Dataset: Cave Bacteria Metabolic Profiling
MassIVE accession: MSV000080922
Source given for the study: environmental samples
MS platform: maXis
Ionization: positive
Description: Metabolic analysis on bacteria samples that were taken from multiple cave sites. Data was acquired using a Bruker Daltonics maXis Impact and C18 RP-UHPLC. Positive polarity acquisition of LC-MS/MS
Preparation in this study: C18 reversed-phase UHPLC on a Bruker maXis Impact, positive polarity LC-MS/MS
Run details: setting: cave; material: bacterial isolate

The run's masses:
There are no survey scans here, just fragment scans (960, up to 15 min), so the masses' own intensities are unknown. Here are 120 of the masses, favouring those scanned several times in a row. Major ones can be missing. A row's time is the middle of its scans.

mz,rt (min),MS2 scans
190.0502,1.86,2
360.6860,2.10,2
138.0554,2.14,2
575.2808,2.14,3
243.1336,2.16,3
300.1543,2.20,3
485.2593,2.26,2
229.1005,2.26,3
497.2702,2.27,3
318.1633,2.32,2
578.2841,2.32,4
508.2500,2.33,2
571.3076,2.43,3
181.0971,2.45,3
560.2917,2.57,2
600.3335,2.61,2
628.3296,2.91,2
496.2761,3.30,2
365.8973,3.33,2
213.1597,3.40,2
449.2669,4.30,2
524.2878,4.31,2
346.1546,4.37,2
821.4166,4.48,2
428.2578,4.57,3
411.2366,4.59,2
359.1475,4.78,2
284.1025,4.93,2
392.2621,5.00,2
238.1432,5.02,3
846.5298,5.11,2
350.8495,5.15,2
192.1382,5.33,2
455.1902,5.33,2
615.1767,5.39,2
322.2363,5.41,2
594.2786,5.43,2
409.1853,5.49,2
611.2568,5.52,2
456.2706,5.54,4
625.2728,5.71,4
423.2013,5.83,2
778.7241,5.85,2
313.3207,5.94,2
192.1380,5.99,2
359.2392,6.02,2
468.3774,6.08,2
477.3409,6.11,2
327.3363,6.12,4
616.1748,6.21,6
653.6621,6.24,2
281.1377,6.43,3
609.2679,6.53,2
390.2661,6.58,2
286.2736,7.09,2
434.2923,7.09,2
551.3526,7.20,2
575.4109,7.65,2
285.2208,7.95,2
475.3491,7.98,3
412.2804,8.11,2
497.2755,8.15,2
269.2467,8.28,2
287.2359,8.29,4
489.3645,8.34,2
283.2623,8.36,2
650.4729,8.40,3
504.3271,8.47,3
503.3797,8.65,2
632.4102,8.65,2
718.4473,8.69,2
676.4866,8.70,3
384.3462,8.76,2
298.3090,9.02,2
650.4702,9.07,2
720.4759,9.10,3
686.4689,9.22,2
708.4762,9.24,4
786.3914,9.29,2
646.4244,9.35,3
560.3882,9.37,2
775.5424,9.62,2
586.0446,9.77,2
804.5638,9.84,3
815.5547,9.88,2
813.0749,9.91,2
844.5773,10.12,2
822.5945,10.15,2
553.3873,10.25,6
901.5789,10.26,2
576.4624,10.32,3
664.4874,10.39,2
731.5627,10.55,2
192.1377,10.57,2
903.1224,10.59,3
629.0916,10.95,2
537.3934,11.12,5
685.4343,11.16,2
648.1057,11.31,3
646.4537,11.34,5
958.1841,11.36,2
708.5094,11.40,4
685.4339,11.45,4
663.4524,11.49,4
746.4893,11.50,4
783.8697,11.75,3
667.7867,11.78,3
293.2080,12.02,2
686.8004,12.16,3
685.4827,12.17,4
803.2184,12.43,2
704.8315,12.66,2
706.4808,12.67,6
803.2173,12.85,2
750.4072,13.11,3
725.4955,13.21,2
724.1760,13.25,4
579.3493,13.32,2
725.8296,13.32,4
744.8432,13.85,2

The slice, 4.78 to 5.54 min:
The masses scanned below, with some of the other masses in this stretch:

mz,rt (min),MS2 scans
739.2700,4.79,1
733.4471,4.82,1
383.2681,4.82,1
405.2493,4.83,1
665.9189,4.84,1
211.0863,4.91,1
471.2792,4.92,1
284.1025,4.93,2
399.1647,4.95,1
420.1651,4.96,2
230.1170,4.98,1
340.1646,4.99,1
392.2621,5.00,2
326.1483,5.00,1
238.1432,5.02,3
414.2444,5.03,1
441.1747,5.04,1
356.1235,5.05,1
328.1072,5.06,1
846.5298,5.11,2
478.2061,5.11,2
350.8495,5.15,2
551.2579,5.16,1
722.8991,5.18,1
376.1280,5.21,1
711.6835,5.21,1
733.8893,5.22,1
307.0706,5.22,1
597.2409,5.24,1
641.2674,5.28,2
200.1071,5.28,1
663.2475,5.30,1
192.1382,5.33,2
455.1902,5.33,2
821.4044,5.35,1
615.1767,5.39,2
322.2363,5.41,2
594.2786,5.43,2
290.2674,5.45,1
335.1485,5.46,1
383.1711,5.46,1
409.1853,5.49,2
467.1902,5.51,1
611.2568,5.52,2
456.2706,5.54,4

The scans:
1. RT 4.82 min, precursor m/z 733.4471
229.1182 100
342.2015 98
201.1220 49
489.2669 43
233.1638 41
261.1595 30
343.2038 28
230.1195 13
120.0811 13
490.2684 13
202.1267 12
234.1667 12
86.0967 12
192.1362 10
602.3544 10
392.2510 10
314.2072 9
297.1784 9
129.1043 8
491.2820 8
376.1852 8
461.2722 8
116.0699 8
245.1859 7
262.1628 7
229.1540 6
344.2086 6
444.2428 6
Tentative composition C37H61N6O9+. (p = 0.58).
Possible structures for C37H60N6O9 [M+H]+ (probability): CC(C)CC(N)C(=O)NC(CC(=O)O)C(=O)NC(CC(C)C)C(=O)NC(CC(C)C)C(=O)NC(Cc1ccccc1)C(=O)NC(CC(C)C)C(=O)O (31%) | CCC(C)C(NC(=O)C(CC(=O)O)NC(=O)C(N)CC(C)C)C(=O)NC(CC(C)C)C(=O)NC(Cc1ccccc1)C(=O)NC(CC(C)C)C(=O)O (14%) | other (55%)
Peaks: 314.2072: C15H28N3O4+ | 261.1595: C15H21N2O2+ | 245.1859: C12H25N2O3+ | 233.1638: C14H21N2O+ | 229.1540: C11H21N2O3+ | 201.1220: C9H17N2O3+ | 120.0811: C8H10N+ | 116.0699: C5H10NO2+ | 86.0967: C5H12N+

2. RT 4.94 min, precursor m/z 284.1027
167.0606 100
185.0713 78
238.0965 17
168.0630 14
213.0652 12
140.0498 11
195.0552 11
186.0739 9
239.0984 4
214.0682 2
[M+H]+ of C15H13N3O3; best candidate, uncertain: 2-(9H-pyrido[3,4-b]indole-3-carbonylamino)propanoic acid, CC(NC(=O)c1cc2c(cn1)[nH]c1ccccc12)C(=O)O. (p = 0.51).
Possible structures for C15H13N3O3 [M+H]+ (probability): 2-(9H-pyrido[3,4-b]indole-3-carbonylamino)propanoic acid, CC(NC(=O)c1cc2c(cn1)[nH]c1ccccc12)C(=O)O (51%) | CC(NC(=O)c1nccc2c1[nH]c1ccccc12)C(=O)O (in silico) (8%) | other (41%)
Peaks: 238.0965: C14H12N3O+ (loss of CH2O2) | 213.0652: C12H9N2O2+ (loss of C3H5NO) | 195.0552: C12H7N2O+ (loss of C3H7NO2) | 185.0713: C11H9N2O+ (loss of C4H5NO2) | 167.0606: C11H7N2+ (loss of C4H7NO3) | 140.0498: C10H6N+ (loss of C5H8N2O3)

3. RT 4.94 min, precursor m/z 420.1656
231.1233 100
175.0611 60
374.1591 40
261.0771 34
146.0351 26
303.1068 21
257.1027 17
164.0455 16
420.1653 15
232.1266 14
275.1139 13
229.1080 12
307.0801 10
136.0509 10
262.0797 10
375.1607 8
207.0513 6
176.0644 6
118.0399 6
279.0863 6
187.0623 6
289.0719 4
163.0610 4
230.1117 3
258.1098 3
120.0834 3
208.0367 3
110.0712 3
Ion C22H22N5O4+, likely [M+H]+ of C22H21N5O4; structure open. (p = 0.82).
Peaks: 420.1653: precursor | 374.1591: C21H20N5O2+ (loss of CH2O2) | 307.0801: C16H11N4O3+ (loss of C6H11NO) | 303.1068: C14H15N4O4+ (loss of C8H7N) | 289.0719: C16H9N4O2+ (loss of C6H13NO2) | 279.0863: C15H11N4O2+ (loss of C7H11NO2) | 275.1139: C13H15N4O3+ (loss of C9H7NO) | 261.0771: C15H9N4O+ (loss of C7H13NO3) | 257.1027: C13H13N4O2+ (loss of C9H9NO2) | 231.1233: C12H15N4O+ (loss of C10H7NO3) | 229.1080: C12H13N4O+ (loss of C10H9NO3) | 207.0513: C8H7N4O3+ | 187.0623: C9H7N4O+ | 175.0611: C8H7N4O+ | 164.0455: C7H6N3O2+ | 146.0351: C7H4N3O+ | 136.0509: C6H6N3O+ | 118.0399: C6H4N3+

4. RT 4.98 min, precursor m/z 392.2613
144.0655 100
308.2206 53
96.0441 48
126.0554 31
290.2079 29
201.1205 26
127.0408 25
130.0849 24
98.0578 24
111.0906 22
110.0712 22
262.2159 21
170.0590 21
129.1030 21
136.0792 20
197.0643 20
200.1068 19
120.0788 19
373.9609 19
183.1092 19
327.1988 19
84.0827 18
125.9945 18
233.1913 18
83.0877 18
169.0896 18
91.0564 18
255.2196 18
Ion C19H38NO7+, likely [M+H]+ of C19H37NO7; structure open. This scan alone may not settle the call. (p = 0.88).
Possible structures for C19H37NO7 [M+H]+ (probability): CCCCCCCCCCC(O)CC(=O)NC1C(O)OC(CO)C(O)C1O (in silico) (9%) | CCCCCCCCCCCCOC(=O)NC1C(O)OC(CO)C(O)C1O (3%) | other (88%)
Peaks: 308.2206: C18H30NO3+ | 262.2159: C17H28NO+ | 233.1913: C16H25O+ | 200.1068: C13H14NO+ | 197.0643: C6H13O7+ (loss of C13H25N) | 170.0590: C11H8NO+ | 144.0655: C6H10NO3+ | 130.0849: C6H12NO2+ | 126.0554: C6H8NO2+ | 120.0788: C8H10N+ | 96.0441: C5H6NO+

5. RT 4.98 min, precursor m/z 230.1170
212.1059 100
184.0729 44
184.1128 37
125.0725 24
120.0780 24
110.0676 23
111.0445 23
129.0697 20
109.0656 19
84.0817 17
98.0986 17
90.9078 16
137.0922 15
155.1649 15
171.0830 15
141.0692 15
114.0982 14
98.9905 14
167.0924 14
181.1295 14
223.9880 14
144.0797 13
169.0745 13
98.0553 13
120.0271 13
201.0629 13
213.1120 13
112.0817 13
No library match. Formula: undetermined. Losses from the precursor: H2O to 212.1059, CH2O2 to 184.1128. By mass alone: 125.0725 C6H9N2O+, 84.0817 C5H10N+. Often a marker: 84.0817 (lysine or pipecolate immonium); isomers are possible.

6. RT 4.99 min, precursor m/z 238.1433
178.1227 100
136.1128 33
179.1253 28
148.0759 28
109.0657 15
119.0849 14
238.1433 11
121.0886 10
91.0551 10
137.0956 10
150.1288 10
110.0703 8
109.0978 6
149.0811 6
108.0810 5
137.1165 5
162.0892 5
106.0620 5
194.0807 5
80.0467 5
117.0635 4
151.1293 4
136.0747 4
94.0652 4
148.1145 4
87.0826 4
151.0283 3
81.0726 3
Ion C13H20NO3+, likely [M+H]+ of C13H19NO3; structure open. (p = 0.80).
Peaks: 238.1433: precursor | 194.0807: C10H12NO3+ (loss of C3H8) | 178.1227: C11H16NO+ (loss of C2H4O2) | 150.1288: C10H16N+ (loss of C3H4O3) | 148.0759: C9H10NO+ (loss of C4H10O2) | 137.0956: C9H13O+ (loss of C4H7NO2) | 136.1128: C9H14N+ (loss of C4H6O3) | 119.0849: C9H11+ (loss of C4H9NO3) | 109.0657: C7H9O+ (loss of C6H11NO2) | 108.0810: C7H10N+ (loss of C6H10O3) | 91.0551: C7H7+ (loss of C6H13NO3)

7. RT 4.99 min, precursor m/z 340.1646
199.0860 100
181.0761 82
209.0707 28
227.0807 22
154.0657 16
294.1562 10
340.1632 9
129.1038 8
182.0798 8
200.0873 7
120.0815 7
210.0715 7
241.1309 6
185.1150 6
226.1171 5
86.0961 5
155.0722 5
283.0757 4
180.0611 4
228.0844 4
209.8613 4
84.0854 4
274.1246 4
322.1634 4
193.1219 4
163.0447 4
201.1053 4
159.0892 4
Ion C19H22N3O3+, likely [M+H]+ of C19H21N3O3; structure open. (p = 0.97). Class: Harmala alkaloids.
Possible structures for C19H21N3O3 [M+H]+ (probability): Cc1nc(C(=O)NC(CC(C)C)C(=O)O)cc2c1[nH]c1ccccc12 (33%) | CCC(C)C(NC(=O)c1cc2c([nH]c3ccccc32)c(C)n1)C(=O)O (32%) | other (35%)
Peaks: 340.1632: precursor | 241.1309: C15H17N2O+ (loss of C4H5NO2) | 227.0807: C13H11N2O2+ (loss of C6H11NO) | 226.1171: C10H16N3O3+ (loss of C9H6) | 209.0707: C13H9N2O+ (loss of C6H13NO2) | 199.0860: C12H11N2O+ (loss of C7H11NO2) | 181.0761: C12H9N2+ (loss of C7H13NO3) | 154.0657: C11H8N+ (loss of C8H14N2O3) | 129.1038: C6H13N2O+ | 120.0815: C8H10N+ | 86.0961: C5H12N+

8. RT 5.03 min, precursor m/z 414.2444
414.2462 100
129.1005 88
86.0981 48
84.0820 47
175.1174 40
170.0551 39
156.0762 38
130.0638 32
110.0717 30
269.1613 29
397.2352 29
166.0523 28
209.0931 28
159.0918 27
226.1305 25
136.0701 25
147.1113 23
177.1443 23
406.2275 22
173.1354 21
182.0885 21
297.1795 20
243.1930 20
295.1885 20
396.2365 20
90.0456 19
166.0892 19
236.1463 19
Appears at about the same time as scan 4, and the two masses fit one molecule, C19H37NO7, as [M+H]+ there and [M+Na]+ here. Without that clue: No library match. Formula: undetermined. Losses from the precursor: H2O to 396.2365. By mass alone: 147.1113 C6H15N2O2+, 86.0981 C5H12N+, 84.0820 C5H10N+. Often a marker: 86.0981 (leucine or isoleucine immonium), 84.0820 (lysine or pipecolate immonium); isomers are possible.

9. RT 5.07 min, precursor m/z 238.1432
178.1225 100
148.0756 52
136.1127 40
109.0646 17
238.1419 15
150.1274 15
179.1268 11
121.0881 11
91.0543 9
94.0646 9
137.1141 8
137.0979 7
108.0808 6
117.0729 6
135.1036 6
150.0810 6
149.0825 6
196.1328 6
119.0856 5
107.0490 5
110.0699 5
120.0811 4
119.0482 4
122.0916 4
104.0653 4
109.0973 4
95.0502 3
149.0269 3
Ion C13H20NO3+, likely [M+H]+ of C13H19NO3; structure open. (p = 0.80).
Peaks: 238.1419: precursor | 196.1328: C11H18NO2+ (loss of C2H2O) | 178.1225: C11H16NO+ (loss of C2H4O2) | 150.1274: C10H16N+ (loss of C3H4O3) | 148.0756: C9H10NO+ (loss of C4H10O2) | 137.0979: C9H13O+ (loss of C4H7NO2) | 136.1127: C9H14N+ (loss of C4H6O3) | 120.0811: C8H10N+ (loss of C5H10O3) | 119.0856: C9H11+ (loss of C4H9NO3) | 109.0646: C7H9O+ (loss of C6H11NO2) | 108.0808: C7H10N+ (loss of C6H10O3) | 107.0490: C7H7O+ (loss of C6H13NO2) | 94.0646: C6H8N+ (loss of C7H12O3) | 91.0543: C7H7+ (loss of C6H13NO3)

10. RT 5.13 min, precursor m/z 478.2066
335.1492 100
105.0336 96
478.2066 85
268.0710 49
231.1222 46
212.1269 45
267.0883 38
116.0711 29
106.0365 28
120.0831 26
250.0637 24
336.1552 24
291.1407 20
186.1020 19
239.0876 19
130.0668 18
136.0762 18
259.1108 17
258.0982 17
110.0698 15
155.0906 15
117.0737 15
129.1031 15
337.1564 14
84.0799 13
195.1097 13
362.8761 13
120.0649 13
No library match. Formula: undetermined. By mass alone: 120.0649 C4H10NO3+, 116.0711 C5H10NO2+, 84.0799 C5H10N+.

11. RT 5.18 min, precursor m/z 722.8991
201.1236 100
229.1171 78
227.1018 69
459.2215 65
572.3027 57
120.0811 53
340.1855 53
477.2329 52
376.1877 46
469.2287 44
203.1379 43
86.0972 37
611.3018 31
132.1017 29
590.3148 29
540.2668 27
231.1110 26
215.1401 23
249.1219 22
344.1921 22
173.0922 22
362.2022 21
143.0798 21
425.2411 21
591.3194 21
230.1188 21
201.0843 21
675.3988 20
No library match. Formula: undetermined. By mass alone: 86.0972 C5H12N+. Often a marker: 86.0972 (leucine or isoleucine immonium); isomers are possible.

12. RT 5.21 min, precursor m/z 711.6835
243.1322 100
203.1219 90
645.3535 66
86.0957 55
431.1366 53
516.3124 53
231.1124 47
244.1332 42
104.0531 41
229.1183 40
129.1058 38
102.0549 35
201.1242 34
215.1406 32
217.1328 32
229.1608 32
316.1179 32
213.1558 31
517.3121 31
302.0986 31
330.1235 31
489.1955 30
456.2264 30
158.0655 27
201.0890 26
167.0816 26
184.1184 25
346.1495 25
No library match. Formula: undetermined. By mass alone: 102.0549 C4H8NO2+, 86.0957 C5H12N+. Often a marker: 86.0957 (leucine or isoleucine immonium); isomers are possible.

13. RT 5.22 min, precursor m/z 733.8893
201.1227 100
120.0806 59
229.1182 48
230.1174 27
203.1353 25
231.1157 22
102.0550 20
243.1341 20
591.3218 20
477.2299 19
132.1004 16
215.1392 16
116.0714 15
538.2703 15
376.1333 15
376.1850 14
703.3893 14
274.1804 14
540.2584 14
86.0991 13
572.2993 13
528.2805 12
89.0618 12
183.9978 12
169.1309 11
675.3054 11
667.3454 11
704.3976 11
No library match. Formula: undetermined. By mass alone: 116.0714 C5H10NO2+, 102.0550 C4H8NO2+.

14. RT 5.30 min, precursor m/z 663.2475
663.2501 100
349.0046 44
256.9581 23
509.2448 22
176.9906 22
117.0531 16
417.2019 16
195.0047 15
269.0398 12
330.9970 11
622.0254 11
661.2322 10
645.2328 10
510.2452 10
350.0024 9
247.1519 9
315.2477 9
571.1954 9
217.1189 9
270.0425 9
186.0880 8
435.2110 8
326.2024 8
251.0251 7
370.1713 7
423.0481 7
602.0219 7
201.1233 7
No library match. Formula: undetermined. Losses from the precursor: H2O to 645.2328. By mass alone: 117.0531 C5H9O3+.

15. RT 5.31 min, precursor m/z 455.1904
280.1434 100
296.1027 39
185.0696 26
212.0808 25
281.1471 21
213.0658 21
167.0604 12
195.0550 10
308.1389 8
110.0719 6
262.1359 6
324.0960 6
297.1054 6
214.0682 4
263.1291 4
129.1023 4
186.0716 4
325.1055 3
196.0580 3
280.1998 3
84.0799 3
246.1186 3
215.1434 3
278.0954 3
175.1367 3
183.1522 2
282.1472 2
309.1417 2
Tentative composition C23H27N4O6+. (p = 0.53).
Peaks: 324.0960: C17H14N3O4+ (loss of C6H13NO2) | 308.1389: C18H18N3O2+ (loss of C5H9NO4) | 296.1027: C16H14N3O3+ (loss of C7H13NO3) | 280.1434: C17H18N3O+ (loss of C6H9NO5) | 262.1359: C17H16N3+ (loss of C6H11NO6) | 213.0658: C12H9N2O2+ | 212.0808: C12H10N3O+ | 195.0550: C12H7N2O+ | 185.0696: C11H9N2O+ | 167.0604: C11H7N2+ | 110.0719: C5H8N3+

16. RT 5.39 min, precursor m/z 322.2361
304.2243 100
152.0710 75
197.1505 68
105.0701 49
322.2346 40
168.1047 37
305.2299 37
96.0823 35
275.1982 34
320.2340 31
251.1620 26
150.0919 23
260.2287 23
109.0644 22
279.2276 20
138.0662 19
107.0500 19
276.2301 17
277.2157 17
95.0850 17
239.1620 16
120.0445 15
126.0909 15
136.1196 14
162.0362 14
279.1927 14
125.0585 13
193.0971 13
Tentative composition C19H32NO3+. (p = 0.57).
Peaks: 322.2346: precursor | 304.2243: C19H30NO2+ (loss of H2O) | 279.1927: C17H27O3+ (loss of C2H5N) | 277.2157: C18H29O2+ (loss of CH3NO) | 276.2301: C18H30NO+ (loss of CH2O2) | 275.1982: C18H27O2+ (loss of CH5NO) | 251.1620: C15H23O3+ (loss of C4H9N) | 239.1620: C14H23O3+ (loss of C5H9N) | 152.0710: C8H10NO2+ (loss of C11H22O) | 150.0919: C9H12NO+ (loss of C10H20O2) | 126.0909: C7H12NO+ (loss of C12H20O2) | 125.0585: C7H9O2+ (loss of C12H23NO) | 120.0445: C7H6NO+ | 109.0644: C7H9O+ | 107.0500: C7H7O+ | 105.0701: C8H9+ | 96.0823: C6H10N+ | 95.0850: C7H11+

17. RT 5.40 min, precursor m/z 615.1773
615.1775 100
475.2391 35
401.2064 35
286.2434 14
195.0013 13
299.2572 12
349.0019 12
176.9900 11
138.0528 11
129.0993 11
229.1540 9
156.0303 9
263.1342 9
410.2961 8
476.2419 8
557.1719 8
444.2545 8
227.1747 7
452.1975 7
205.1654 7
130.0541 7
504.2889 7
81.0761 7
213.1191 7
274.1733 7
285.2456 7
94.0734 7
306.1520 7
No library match. Formula: undetermined.

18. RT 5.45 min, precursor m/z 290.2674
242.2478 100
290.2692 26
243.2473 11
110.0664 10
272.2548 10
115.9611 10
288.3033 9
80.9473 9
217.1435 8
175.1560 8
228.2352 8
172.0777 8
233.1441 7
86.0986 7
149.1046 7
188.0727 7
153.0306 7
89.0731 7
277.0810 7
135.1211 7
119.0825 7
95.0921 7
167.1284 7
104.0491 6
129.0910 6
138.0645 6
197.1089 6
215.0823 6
Tentative composition C16H36NO3+. This scan alone may not settle the call. (p = 0.85).
Peaks: 290.2692: precursor | 242.2478: C15H32NO+ (loss of CH4O2) | 129.0910: C7H13O2+

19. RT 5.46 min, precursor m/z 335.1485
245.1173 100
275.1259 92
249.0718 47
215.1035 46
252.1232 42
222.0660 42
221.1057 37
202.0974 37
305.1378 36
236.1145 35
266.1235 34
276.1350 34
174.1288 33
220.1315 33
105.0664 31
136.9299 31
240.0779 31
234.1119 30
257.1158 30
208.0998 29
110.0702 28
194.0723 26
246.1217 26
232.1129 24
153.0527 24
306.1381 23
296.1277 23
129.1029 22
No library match. Formula: undetermined. Losses from the precursor: CH2O to 305.1378, C2H4O2 to 275.1259.

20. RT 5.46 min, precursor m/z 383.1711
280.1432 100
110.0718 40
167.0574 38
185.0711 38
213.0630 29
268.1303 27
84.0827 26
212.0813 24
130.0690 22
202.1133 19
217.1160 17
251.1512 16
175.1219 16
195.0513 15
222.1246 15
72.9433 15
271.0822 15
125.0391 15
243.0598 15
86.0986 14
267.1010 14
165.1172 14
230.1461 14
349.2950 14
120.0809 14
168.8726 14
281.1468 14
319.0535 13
[M+H]+ of C20H22N4O4; a weak lead is CC(NC(=O)C(NC(=O)c1cc2c(cn1)[nH]c1ccccc12)C(C)C)C(=O)O or something close to it. (p = 0.56). Class: Carboxylic acids and derivatives. This scan alone may not settle the call.
Peaks: 280.1432: C17H18N3O+ (loss of C3H5NO3) | 271.0822: C13H11N4O3+ (loss of C7H12O) | 267.1010: C17H15O3+ (loss of C3H8N4O) | 222.1246: C11H16N3O2+ (loss of C9H7NO2) | 217.1160: C9H17N2O4+ (loss of C11H6N2) | 213.0630: C7H9N4O4+ (loss of C13H14) | 212.0813: C12H10N3O+ (loss of C8H13NO3) | 195.0513: C7H7N4O3+ (loss of C13H16O) | 185.0711: C11H9N2O+ (loss of C9H14N2O3) | 175.1219: C11H15N2+ | 120.0809: C8H10N+ | 110.0718: C5H8N3+

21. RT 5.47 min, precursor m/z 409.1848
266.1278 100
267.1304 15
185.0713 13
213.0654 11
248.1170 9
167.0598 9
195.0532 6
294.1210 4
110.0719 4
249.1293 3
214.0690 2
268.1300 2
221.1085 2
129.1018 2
[M+H]+ of C22H24N4O4; a weak lead is CC(C)C(NC(=O)c1cc2c(cn1)[nH]c1ccccc12)C(=O)N1CCCC1C(=O)O or something close to it. (p = 0.61).
Peaks: 294.1210: C17H16N3O2+ (loss of C5H9NO2) | 266.1278: C16H16N3O+ (loss of C6H9NO3) | 248.1170: C16H14N3+ (loss of C6H11NO4) | 213.0654: C12H9N2O2+ (loss of C10H16N2O2) | 185.0713: C11H9N2O+ | 167.0598: C11H7N2+

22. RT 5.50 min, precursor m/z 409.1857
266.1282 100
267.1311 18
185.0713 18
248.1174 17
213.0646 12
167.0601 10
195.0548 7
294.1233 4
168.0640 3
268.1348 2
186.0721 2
[M+H]+ of C22H24N4O4; a weak lead is CC(C)C(NC(=O)c1cc2c(cn1)[nH]c1ccccc12)C(=O)N1CCCC1C(=O)O or something close to it. (p = 0.63).
Peaks: 266.1282: C16H16N3O+ (loss of C6H9NO3) | 248.1174: C16H14N3+ (loss of C6H11NO4) | 213.0646: C12H9N2O2+ (loss of C10H16N2O2) | 195.0548: C12H7N2O+ | 185.0713: C11H9N2O+ | 167.0601: C11H7N2+

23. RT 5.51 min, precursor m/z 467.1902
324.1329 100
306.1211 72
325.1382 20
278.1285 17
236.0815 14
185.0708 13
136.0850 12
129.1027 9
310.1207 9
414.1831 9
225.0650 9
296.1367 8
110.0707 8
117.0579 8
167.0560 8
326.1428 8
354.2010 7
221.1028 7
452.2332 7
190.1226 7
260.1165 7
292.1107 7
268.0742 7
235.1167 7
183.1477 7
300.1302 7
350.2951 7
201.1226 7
Ion C24H27N4O6+, likely [M+H]+ of C24H26N4O6; structure open. (p = 0.91). Class: Carboxylic acids and derivatives. This scan alone may not settle the call.
Possible structures for C24H26N4O6 [M+H]+ (probability): CC(C)CC(NC(=O)c1nc(C(=O)O)cc2c1[nH]c1ccccc12)C(=O)N1CCCC1C(=O)O (in silico) (11%) | other (89%)
Peaks: 324.1329: C18H18N3O3+ (loss of C6H9NO3) | 278.1285: C17H16N3O+ (loss of C7H11NO5) | 268.0742: C14H10N3O3+ (loss of C10H17NO3) | 260.1165: C17H14N3+ | 236.0815: C14H10N3O+ | 225.0650: C13H9N2O2+ | 201.1226: C9H17N2O3+ | 190.1226: C12H16NO+ | 185.0708: C11H9N2O+ | 183.1477: C10H19N2O+ | 129.1027: C6H13N2O+ | 110.0707: C5H8N3+

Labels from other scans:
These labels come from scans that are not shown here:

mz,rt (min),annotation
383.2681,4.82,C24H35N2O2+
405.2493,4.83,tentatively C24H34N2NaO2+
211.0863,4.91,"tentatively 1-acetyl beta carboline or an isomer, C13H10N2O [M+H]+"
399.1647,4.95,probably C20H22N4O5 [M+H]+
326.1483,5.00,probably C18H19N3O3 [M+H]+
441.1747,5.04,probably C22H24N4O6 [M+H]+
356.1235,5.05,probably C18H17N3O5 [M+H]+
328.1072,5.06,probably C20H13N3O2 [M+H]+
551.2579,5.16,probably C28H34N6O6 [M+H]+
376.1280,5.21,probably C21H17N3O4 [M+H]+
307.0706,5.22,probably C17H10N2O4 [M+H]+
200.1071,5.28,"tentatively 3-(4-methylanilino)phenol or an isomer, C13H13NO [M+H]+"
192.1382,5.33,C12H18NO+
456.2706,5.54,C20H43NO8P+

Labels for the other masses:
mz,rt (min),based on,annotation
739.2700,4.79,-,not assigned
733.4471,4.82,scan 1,tentatively C37H61N6O9+
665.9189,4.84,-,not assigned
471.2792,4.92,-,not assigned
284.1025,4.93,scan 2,"tentatively 2-(9H-pyrido[3,4-b]indole-3-carbonylamino)propanoic acid, C15H13N3O3 [M+H]+"
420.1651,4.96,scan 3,probably C22H21N5O4 [M+H]+
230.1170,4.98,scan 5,not assigned
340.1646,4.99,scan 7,probably C19H21N3O3 [M+H]+
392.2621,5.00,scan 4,probably C19H37NO7 [M+H]+
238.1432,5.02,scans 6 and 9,probably C13H19NO3 [M+H]+
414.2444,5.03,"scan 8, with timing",probably [M+Na]+ of the molecule that gives 392.2621 (C19H37NO7)
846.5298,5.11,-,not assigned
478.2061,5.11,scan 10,not assigned
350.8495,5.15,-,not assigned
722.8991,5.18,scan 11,not assigned
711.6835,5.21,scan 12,not assigned
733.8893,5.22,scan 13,not assigned
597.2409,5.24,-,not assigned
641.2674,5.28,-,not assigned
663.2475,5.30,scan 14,not assigned
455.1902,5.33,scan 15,tentatively C23H27N4O6+
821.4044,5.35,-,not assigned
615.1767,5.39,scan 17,not assigned
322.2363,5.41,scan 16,tentatively C19H32NO3+
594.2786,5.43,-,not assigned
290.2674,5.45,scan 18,tentatively C16H36NO3+
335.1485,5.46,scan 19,not assigned
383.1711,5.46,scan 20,"tentatively CC(NC(=O)C(NC(=O)c1cc2c(cn1)[nH]c1ccccc12)C(C)C)C(=O)O or an isomer, C20H22N4O4 [M+H]+"
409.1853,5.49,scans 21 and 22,"tentatively CC(C)C(NC(=O)c1cc2c(cn1)[nH]c1ccccc12)C(=O)N1CCCC1C(=O)O or an isomer, C22H24N4O4 [M+H]+"
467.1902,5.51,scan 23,probably C24H26N4O6 [M+H]+
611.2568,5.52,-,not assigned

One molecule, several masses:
- At 5.00 min, 2 masses probably come from one molecule, C19H37NO7: 392.2621 [M+H]+ and 414.2444 [M+Na]+.